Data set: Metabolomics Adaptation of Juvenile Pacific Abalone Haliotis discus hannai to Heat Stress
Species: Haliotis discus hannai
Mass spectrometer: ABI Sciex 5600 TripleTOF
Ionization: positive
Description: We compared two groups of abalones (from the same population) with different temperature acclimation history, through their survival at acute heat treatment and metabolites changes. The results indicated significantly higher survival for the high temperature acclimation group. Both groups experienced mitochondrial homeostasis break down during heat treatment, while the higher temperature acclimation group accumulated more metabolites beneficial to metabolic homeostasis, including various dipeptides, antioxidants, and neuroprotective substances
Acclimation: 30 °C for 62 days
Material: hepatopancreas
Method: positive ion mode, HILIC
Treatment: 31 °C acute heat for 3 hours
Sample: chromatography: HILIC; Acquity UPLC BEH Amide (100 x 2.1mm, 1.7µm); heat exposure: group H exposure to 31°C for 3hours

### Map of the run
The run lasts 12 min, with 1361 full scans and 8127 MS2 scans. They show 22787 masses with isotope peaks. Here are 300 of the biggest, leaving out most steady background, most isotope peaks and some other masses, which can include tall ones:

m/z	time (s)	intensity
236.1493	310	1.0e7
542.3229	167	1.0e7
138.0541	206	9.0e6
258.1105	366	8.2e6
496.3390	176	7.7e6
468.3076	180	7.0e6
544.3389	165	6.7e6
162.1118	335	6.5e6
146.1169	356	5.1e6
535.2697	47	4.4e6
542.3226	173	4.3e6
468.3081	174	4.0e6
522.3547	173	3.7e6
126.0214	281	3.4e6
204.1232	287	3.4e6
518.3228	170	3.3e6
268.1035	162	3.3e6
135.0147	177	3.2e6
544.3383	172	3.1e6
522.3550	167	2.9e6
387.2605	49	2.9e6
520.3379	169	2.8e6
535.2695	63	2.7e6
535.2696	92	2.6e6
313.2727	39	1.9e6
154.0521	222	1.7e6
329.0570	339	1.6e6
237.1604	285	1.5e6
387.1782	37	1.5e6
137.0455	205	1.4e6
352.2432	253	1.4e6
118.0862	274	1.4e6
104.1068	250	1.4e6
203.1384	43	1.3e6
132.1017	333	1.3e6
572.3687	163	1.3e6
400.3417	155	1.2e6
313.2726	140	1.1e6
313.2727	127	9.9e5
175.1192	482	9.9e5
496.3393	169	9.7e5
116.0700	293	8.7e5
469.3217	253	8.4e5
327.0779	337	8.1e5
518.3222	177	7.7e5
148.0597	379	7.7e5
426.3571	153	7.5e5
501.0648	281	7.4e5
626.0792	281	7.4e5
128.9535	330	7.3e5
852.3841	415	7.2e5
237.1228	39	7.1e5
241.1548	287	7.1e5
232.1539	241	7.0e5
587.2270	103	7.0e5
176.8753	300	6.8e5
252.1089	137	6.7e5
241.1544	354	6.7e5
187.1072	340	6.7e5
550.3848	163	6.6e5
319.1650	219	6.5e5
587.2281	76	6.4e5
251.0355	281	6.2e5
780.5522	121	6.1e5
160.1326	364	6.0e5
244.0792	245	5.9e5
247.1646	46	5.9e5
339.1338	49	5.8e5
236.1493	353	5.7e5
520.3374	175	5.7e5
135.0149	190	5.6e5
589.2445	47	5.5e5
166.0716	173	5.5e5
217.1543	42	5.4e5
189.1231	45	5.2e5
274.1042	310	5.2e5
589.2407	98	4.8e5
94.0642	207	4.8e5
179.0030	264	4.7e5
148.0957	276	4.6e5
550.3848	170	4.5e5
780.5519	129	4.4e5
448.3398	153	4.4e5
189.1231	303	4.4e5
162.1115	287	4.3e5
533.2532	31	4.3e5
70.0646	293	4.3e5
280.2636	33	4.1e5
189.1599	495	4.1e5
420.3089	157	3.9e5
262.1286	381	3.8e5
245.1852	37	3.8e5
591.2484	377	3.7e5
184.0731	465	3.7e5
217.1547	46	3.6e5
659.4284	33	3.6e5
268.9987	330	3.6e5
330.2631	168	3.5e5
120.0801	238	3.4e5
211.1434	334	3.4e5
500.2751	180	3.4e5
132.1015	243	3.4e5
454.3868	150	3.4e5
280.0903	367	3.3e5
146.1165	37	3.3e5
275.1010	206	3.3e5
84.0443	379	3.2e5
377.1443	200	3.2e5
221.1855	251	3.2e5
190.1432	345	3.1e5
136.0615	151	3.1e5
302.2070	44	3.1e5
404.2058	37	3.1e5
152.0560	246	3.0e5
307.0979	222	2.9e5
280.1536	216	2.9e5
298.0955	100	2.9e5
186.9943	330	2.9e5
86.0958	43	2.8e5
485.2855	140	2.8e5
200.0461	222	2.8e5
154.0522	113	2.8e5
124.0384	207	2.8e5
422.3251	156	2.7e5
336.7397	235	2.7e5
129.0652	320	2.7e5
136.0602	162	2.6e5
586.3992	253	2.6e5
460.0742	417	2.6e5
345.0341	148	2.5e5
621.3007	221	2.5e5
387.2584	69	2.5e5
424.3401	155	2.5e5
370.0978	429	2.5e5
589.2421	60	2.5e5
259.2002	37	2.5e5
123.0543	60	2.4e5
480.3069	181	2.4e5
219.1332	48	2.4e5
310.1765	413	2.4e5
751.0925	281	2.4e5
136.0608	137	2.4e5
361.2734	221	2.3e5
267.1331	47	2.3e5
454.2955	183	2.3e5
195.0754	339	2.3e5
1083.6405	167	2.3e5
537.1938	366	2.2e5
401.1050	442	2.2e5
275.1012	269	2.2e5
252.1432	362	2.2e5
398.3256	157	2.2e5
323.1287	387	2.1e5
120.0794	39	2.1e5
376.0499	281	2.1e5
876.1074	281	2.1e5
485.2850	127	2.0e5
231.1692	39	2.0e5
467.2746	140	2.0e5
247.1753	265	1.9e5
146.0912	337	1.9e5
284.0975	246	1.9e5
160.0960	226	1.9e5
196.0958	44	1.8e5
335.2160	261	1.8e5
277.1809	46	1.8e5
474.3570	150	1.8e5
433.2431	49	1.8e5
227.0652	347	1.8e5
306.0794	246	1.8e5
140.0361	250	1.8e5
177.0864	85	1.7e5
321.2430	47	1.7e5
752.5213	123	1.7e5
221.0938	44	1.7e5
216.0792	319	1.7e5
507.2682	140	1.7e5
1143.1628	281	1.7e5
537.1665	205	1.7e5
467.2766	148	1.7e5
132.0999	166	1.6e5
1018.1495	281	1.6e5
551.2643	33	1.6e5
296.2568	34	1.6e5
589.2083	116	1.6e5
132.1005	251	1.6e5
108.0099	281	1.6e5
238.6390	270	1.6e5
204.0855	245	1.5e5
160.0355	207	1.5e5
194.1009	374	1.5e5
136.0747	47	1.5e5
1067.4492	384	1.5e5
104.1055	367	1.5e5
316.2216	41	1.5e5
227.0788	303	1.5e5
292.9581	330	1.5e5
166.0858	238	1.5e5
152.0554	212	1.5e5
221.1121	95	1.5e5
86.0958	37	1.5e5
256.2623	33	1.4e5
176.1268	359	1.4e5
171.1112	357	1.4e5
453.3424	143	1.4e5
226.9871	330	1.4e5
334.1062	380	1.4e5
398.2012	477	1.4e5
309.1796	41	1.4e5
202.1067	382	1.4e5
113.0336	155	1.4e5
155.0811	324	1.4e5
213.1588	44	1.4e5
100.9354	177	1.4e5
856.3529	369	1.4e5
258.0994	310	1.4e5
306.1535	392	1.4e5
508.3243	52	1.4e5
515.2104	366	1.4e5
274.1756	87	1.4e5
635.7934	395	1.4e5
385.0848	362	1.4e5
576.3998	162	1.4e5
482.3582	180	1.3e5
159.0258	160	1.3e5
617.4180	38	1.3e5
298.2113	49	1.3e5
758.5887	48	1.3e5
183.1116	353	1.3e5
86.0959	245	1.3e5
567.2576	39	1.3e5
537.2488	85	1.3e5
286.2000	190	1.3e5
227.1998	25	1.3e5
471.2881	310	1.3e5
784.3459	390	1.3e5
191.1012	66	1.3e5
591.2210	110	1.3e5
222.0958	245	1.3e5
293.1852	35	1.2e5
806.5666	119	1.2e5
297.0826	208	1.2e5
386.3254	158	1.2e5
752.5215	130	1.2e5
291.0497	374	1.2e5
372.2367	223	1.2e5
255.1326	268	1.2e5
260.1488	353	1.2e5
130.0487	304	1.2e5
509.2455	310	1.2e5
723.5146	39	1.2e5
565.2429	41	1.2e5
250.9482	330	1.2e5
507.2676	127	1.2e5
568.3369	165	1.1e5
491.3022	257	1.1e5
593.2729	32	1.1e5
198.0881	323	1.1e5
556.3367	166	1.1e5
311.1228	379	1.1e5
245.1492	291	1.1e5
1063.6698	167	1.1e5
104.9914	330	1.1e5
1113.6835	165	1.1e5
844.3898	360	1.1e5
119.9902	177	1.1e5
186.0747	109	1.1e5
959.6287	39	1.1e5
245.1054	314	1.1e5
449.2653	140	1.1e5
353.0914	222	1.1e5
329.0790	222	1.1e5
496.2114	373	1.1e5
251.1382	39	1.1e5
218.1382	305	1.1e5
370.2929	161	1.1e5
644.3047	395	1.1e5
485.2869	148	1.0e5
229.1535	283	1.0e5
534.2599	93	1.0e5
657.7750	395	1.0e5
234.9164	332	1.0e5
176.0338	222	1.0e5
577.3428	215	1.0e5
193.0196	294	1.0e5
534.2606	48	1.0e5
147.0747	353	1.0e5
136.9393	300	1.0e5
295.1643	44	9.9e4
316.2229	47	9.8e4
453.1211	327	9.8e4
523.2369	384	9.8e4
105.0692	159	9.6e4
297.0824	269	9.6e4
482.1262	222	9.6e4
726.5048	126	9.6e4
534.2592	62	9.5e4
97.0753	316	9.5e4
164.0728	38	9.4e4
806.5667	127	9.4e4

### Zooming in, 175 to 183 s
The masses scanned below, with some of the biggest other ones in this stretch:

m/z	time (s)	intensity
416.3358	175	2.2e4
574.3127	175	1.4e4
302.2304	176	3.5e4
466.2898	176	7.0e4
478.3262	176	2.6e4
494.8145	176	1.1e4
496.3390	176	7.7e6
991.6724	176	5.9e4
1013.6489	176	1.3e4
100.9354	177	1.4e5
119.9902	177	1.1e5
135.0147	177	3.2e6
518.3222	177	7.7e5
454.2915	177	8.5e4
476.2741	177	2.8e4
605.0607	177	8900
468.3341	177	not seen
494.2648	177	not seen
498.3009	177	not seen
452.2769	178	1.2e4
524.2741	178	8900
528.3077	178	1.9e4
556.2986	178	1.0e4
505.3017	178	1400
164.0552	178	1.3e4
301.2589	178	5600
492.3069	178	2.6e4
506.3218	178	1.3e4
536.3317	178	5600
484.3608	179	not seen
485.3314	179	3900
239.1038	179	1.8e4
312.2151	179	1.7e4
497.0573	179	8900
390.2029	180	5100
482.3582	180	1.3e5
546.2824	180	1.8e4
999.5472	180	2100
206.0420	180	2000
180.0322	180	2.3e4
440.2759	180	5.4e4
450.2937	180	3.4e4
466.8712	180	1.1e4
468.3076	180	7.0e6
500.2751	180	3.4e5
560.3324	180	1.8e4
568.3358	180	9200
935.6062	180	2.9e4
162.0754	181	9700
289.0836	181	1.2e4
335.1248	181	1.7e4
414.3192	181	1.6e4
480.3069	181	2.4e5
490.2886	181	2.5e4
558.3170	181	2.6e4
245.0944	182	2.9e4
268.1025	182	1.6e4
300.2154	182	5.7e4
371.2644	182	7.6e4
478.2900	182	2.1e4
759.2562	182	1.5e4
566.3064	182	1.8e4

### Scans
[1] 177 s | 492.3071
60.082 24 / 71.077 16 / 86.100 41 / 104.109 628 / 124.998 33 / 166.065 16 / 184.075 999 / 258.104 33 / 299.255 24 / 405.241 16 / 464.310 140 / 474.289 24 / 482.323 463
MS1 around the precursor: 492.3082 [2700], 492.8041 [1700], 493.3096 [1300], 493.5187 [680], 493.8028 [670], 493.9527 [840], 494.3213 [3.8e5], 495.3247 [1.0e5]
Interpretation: Tentatively the lipid LPC 16:2 (C24H46NO7P, [M+H]+). This scan alone may not settle the call. (p = 0.62) The spectrum may be mixed.
Fragment ions: 104.109: C5H14NO+; 184.075: C5H15NO4P+

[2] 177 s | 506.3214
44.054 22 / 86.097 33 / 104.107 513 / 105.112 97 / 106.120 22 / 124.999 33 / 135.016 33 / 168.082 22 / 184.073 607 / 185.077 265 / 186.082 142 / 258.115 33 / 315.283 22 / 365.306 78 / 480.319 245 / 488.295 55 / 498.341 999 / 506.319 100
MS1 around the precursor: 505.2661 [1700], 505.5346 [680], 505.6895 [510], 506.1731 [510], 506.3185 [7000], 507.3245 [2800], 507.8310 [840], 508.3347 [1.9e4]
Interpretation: Composition C25H49NO7P+; not identified further.

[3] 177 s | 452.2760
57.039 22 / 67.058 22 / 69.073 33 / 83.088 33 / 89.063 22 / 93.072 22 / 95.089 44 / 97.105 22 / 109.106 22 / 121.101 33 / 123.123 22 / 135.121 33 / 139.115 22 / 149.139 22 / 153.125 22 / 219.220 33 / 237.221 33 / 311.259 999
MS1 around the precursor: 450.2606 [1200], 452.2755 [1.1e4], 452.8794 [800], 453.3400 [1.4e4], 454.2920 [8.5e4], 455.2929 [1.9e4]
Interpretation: lysophosphatidylethanolamine; LPE 16:1; C21H42NO7P; [M+H]+. The chain is known only by its carbons and double bonds.
Fragment ions: 311.259: C19H35O3+

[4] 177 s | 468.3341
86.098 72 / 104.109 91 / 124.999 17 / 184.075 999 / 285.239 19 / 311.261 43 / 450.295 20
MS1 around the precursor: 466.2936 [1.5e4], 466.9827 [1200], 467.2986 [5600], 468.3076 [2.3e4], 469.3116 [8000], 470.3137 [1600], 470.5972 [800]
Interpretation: Small ions: 104.109 C5H14NO+, 86.098 C5H12N+.

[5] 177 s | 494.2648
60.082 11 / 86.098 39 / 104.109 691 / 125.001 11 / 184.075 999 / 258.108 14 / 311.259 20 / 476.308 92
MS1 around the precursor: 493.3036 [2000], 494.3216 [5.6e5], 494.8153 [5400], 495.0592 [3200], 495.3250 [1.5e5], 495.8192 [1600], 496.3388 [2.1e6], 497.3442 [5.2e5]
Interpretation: Small ions: 104.109 C5H14NO+. Often a marker: 104.109 (choline); isomers are possible. Tentative formulas, best first: C26H41NO6P+ 0.30.

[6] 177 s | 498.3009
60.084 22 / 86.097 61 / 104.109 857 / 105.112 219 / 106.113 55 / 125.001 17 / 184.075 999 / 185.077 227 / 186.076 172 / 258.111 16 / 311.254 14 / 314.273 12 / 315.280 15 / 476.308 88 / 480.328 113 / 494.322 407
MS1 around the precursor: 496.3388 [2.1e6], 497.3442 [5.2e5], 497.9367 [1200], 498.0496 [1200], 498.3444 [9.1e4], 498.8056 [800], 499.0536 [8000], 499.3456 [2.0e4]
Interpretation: Best ion formula, uncertain: C26H45NO6P+. Another ion of the same compound would help confirm this. (p = 0.66).
Fragment ions: 86.097: C5H12N+; 104.109: C5H14NO+; 184.075: C5H15NO4P+

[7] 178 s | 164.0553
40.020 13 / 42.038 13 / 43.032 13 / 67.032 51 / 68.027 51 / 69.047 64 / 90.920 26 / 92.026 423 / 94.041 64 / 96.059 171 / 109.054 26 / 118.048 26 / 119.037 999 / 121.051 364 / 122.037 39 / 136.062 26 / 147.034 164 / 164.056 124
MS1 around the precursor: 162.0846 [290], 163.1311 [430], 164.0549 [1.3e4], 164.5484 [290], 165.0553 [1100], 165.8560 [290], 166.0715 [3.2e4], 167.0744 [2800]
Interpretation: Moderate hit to Pterin, Nc1nc(=O)c2nccnc2[nH]1; C6H5N5O as [M+H]+. The formula is firmer than the structure. Class: Pteridines and derivatives.
Fragment ions: 69.047: C3H5N2+; 92.026: C4H2N3+; 94.041: C4H4N3+; 119.037: C5H3N4+; 121.051: C5H5N4+; 122.037: C5H4N3O+; 136.062: C5H6N5+; 164.056: precursor

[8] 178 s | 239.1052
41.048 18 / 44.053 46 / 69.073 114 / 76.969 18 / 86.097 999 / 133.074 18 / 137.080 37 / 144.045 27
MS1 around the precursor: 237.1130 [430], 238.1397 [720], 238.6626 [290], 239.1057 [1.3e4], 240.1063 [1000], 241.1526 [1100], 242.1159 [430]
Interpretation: C8H19N2O4S+; most likely C8H18N2O4S as [M+H]+. No structure assigned. (p = 0.94). Likely class: Carboxylic acids and derivatives.
Fragment ions: 86.097: C5H12N+

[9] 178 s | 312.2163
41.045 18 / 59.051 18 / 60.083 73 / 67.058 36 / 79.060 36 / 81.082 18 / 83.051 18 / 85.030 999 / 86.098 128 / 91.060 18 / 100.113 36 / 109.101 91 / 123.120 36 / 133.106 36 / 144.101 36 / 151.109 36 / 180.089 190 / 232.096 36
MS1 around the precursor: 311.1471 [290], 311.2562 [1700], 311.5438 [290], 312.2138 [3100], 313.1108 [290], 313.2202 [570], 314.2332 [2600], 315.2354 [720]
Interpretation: Composition C17H30NO4+; not identified further. Another ion of the same compound would help confirm this. (p = 0.93).
Fragment ions: 85.030: C4H5O2+; 86.098: C5H12N+; 109.101: C8H13+

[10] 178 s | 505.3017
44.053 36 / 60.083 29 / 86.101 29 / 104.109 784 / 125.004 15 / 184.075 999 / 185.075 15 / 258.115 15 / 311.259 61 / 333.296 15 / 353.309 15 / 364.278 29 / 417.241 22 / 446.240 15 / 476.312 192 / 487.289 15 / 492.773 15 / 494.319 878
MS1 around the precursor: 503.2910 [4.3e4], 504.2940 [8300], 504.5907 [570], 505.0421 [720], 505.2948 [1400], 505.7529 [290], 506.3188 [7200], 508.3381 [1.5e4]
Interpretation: Tentatively the lipid LPC 16:4 (C24H42NO7P, [M+NH4]+). (p = 0.66).
Fragment ions: 104.109: C5H14NO+; 184.075: C5H15NO4P+; 311.259: C19H35O3+

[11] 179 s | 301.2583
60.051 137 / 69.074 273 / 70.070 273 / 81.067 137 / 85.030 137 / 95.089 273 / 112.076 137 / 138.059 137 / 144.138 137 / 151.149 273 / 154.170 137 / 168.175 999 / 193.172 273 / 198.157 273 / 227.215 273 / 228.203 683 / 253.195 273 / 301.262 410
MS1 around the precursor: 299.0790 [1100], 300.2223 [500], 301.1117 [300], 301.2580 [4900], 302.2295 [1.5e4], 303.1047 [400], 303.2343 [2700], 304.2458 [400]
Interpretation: Small ions: 168.175 C11H22N+, 85.030 C4H5O2+.

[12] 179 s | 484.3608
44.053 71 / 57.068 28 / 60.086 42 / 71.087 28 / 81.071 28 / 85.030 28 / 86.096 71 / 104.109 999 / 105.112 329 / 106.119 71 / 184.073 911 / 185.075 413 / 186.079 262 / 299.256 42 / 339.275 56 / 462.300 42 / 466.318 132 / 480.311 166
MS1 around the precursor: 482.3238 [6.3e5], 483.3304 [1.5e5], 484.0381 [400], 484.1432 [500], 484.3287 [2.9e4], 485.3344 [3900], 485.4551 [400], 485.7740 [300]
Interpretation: Small ions: 104.109 C5H14NO+, 86.096 C5H12N+. Often a marker: 104.109 (choline); isomers are possible.

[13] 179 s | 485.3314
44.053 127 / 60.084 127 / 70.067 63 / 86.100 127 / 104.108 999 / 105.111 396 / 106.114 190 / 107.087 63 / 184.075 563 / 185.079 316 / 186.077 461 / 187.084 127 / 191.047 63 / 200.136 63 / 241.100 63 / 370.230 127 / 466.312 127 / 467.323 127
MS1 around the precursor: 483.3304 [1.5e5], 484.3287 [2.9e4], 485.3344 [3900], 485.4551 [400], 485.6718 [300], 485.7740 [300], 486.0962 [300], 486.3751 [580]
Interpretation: Composition C22H50N2O7P+; not identified further. Another ion of the same compound would help confirm this. (p = 0.98).
Fragment ions: 70.067: C4H8N+; 104.108: C5H14NO+; 107.087: C8H11+; 184.075: C5H15NO4P+; 186.077: C8H12NO4+; 187.084: C4H16N2O4P+

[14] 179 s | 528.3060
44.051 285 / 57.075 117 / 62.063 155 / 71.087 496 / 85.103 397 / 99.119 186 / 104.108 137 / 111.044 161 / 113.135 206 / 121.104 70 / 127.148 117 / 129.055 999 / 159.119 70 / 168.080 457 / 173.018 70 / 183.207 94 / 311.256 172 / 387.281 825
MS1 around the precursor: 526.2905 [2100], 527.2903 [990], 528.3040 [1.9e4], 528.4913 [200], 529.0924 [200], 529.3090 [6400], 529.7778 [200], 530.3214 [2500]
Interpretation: C27H47NO7P+; most likely C27H46NO7P as [M+H]+. No structure assigned. (p = 0.90). Likely class: Glycerophospholipids. This scan alone may not settle the call.
Fragment ions: 44.051: C2H6N+; 71.087: C5H11+; 85.103: C6H13+; 99.119: C7H15+; 104.108: C5H14NO+; 111.044: C6H7O2+; 113.135: C8H17+; 127.148: C9H19+; 129.055: C6H9O3+; 159.119: C12H15+; 168.080: C5H15NO3P+

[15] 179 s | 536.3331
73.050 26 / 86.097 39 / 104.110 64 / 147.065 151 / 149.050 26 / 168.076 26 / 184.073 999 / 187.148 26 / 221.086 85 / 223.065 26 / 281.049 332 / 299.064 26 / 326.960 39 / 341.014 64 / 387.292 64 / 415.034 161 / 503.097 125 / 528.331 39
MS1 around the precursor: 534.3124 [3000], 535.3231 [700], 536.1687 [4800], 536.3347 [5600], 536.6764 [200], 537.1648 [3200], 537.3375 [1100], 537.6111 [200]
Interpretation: Best ion formula, uncertain: C26H51NO8P+. This scan alone may not settle the call. (p = 0.84).
Fragment ions: 147.065: C6H11O4+; 184.073: C5H15NO4P+; 387.292: C25H39O3+

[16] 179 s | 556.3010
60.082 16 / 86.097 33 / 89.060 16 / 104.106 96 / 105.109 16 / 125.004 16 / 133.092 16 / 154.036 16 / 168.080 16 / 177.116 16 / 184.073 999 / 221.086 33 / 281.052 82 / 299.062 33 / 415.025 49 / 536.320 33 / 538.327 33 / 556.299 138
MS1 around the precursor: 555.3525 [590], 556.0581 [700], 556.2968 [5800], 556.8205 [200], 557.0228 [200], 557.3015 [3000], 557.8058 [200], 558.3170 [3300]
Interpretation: Composition C28H47NO8P+; not identified further. (p = 0.96).
Fragment ions: 184.073: C5H15NO4P+

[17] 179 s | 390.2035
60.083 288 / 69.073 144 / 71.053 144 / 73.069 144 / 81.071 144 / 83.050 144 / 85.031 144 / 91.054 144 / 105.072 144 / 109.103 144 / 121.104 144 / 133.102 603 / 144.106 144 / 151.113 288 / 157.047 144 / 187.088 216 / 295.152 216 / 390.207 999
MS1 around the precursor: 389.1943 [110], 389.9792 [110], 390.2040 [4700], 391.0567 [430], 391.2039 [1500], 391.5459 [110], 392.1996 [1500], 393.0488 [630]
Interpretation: Small ions: 109.103 C8H13+, 81.071 C6H9+.

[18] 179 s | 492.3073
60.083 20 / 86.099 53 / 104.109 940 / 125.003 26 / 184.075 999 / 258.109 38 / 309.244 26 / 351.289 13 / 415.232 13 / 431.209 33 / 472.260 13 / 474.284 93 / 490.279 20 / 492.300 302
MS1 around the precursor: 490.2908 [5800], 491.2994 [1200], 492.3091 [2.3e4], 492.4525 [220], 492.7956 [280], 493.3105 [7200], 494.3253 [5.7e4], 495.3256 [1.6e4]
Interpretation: lysophosphatidylcholine; LPC 16:2; C24H46NO7P; [M+H]+.
Fragment ions: 86.099: C5H12N+; 104.109: C5H14NO+; 184.075: C5H15NO4P+

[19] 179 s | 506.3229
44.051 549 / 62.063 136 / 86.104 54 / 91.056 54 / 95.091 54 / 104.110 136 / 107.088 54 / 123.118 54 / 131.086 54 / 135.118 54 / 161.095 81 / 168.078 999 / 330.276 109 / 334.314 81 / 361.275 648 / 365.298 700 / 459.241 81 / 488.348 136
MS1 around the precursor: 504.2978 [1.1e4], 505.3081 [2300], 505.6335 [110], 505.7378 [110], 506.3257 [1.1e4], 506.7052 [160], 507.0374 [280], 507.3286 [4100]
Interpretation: Composition C25H49NO7P+; not identified further. (p = 0.91). Likely class: Glycerophospholipids. This scan alone may not settle the call.
Fragment ions: 44.051: C2H6N+; 91.056: C7H7+; 123.118: C9H15+; 131.086: C10H11+; 135.118: C10H15+; 168.078: C5H15NO3P+; 334.314: C22H40NO+; 361.275: C23H37O3+

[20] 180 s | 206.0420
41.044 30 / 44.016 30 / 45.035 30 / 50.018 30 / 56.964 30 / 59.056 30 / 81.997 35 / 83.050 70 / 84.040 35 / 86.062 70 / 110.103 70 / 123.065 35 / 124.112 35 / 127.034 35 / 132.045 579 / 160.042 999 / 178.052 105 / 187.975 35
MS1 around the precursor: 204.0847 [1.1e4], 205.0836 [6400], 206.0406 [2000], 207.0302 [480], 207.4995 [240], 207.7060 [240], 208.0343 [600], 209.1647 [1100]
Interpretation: Best ion formula, uncertain: C10H8NO4+. (p = 0.86).
Fragment ions: 132.045: C8H6NO+; 160.042: C9H6NO2+; 178.052: C9H8NO3+

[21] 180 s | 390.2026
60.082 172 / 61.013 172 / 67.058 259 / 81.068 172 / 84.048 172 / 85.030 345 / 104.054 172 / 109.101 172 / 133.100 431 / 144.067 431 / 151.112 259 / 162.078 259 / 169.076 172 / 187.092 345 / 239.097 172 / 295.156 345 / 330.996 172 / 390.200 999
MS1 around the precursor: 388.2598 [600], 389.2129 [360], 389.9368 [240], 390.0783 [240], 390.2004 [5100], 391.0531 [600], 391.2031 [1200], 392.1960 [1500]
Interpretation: Small ions: 85.030 C4H5O2+, 60.082 C3H10N+. Often a marker: 85.030 (the acylcarnitine marker); isomers are possible.

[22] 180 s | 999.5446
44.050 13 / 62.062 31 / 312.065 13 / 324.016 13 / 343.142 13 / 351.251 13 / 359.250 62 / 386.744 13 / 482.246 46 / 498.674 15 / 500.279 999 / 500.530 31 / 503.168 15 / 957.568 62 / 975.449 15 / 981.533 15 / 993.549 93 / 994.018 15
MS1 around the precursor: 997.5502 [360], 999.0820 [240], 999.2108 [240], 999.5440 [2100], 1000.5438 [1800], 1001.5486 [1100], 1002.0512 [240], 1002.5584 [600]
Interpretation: C50H85N2O14P2+; most likely C25H42NO7P as [2M+H]+. No structure assigned. Another ion of the same compound would help confirm this. (p = 0.70)

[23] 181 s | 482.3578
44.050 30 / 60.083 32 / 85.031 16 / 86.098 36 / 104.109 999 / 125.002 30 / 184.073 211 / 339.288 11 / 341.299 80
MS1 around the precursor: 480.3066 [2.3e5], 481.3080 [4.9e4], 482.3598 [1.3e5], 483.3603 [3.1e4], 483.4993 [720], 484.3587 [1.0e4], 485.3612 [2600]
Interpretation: [M+H]+ of LPC O-16:0, C24H52NO6P; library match, given at the level the spectrum supports. Compound class: ether lysophosphatidylcholine.
Fragment ions: 86.098: C5H12N+; 104.109: C5H14NO+; 125.002: C2H6O4P+

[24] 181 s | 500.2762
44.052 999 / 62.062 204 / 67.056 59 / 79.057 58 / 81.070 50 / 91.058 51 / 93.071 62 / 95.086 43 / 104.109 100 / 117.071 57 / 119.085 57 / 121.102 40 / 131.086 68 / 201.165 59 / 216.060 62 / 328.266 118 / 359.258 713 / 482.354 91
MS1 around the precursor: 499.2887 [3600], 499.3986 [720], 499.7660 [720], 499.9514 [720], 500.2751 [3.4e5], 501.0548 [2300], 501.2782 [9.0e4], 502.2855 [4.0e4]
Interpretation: Appears at about the same time as scan 22, and together they fit one molecule, C25H42NO7P, as [2M+H]+ there and [M+H]+ here. Level 3: LPE 20:5 | C25H42NO7P | [M+H]+. Double-bond position and branching are not determined.
Fragment ions: 81.070: C6H9+; 93.071: C7H9+; 95.086: C7H11+; 117.071: C9H9+; 119.085: C9H11+; 131.086: C10H11+; 201.165: C15H21+; 328.266: C22H34NO+; 359.258: C23H35O3+

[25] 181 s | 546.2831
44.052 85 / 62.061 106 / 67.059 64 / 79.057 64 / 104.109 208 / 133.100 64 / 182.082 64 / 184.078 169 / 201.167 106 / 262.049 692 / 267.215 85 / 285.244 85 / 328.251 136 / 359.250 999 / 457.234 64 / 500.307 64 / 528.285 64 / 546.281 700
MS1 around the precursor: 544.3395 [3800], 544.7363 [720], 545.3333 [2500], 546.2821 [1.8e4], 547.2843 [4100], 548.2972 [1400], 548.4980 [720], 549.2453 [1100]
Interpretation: Small ions: 104.109 C5H14NO+, 62.061 C2H8NO+. Often a marker: 104.109 (choline); isomers are possible.

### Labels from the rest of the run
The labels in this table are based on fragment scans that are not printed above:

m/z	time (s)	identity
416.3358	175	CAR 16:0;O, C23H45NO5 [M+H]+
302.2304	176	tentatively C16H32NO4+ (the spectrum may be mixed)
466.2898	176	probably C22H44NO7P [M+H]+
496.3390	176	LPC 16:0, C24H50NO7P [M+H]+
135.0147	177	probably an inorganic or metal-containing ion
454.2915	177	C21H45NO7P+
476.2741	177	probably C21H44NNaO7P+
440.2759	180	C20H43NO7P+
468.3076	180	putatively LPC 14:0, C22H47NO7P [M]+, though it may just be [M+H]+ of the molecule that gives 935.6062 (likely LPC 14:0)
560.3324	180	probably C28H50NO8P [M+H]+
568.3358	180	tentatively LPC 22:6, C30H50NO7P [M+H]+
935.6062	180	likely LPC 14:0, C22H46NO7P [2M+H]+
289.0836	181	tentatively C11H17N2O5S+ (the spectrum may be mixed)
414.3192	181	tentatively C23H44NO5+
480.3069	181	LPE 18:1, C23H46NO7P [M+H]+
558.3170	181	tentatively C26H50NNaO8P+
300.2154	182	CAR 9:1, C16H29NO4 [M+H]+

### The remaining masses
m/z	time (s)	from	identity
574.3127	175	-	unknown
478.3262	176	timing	probably [M+H-H2O]+ of the molecule that gives 496.3390 (LPC 16:0)
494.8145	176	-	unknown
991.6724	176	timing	probably [2M+H]+ of the molecule that gives 496.3390 (LPC 16:0)
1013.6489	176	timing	probably [2M+Na]+ of the molecule that gives 496.3390 (LPC 16:0)
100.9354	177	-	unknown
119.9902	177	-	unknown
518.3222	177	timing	probably [M+Na]+ of the molecule that gives 496.3390 (LPC 16:0)
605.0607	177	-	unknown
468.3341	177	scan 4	unknown
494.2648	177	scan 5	unknown
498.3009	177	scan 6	tentatively C26H45NO6P+ (not in the survey scan, so doubtful)
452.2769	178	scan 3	LPE 16:1, C21H42NO7P [M+H]+
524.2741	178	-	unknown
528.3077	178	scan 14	probably C27H46NO7P [M+H]+
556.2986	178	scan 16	C28H47NO8P+
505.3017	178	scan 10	tentatively LPC 16:4, C24H42NO7P [M+NH4]+
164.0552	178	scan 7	tentatively Pterin or an isomer, C6H5N5O [M+H]+
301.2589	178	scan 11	unknown
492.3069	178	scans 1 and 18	LPC 16:2, C24H46NO7P [M+H]+
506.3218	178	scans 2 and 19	probably C25H49NO7P+
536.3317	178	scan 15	tentatively C26H51NO8P+
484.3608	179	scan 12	unknown
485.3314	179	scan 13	probably C22H50N2O7P+
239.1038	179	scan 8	probably C8H18N2O4S [M+H]+
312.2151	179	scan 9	probably C17H30NO4+
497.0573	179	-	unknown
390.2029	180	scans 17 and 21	unknown
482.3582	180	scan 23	putatively LPC O-16:0, C24H52NO6P [M+H]+
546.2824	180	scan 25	unknown
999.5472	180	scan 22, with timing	probably [2M+H]+ of the molecule that gives 500.2751 (LPE 20:5)
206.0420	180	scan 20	tentatively C10H8NO4+
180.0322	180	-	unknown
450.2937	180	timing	probably [M+H-H2O]+ of the molecule that gives 935.6062 (likely LPC 14:0)
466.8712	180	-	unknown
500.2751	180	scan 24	LPE 20:5, C25H42NO7P [M+H]+
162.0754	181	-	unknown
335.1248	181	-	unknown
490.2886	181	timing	probably [M+Na]+ of the molecule that gives 935.6062 (likely LPC 14:0)
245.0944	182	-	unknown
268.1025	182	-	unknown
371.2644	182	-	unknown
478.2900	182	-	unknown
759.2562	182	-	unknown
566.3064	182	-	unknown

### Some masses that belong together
- At 176 s, 5 masses probably come from one molecule, LPC 16:0 (C24H50NO7P): 496.3390 [M+H]+, 518.3222 [M+Na]+, 478.3262 [M+H-H2O]+, 991.6724 [2M+H]+ and 1013.6489 [2M+Na]+.
- At 180 s, 2 masses probably come from one molecule, LPE 20:5 (C25H42NO7P): 500.2751 [M+H]+ and 999.5472 [2M+H]+.
- At 180 s, 3 masses probably come from one molecule, likely LPC 14:0 (C22H46NO7P): 935.6062 [2M+H]+, 490.2886 [M+Na]+ and 450.2937 [M+H-H2O]+.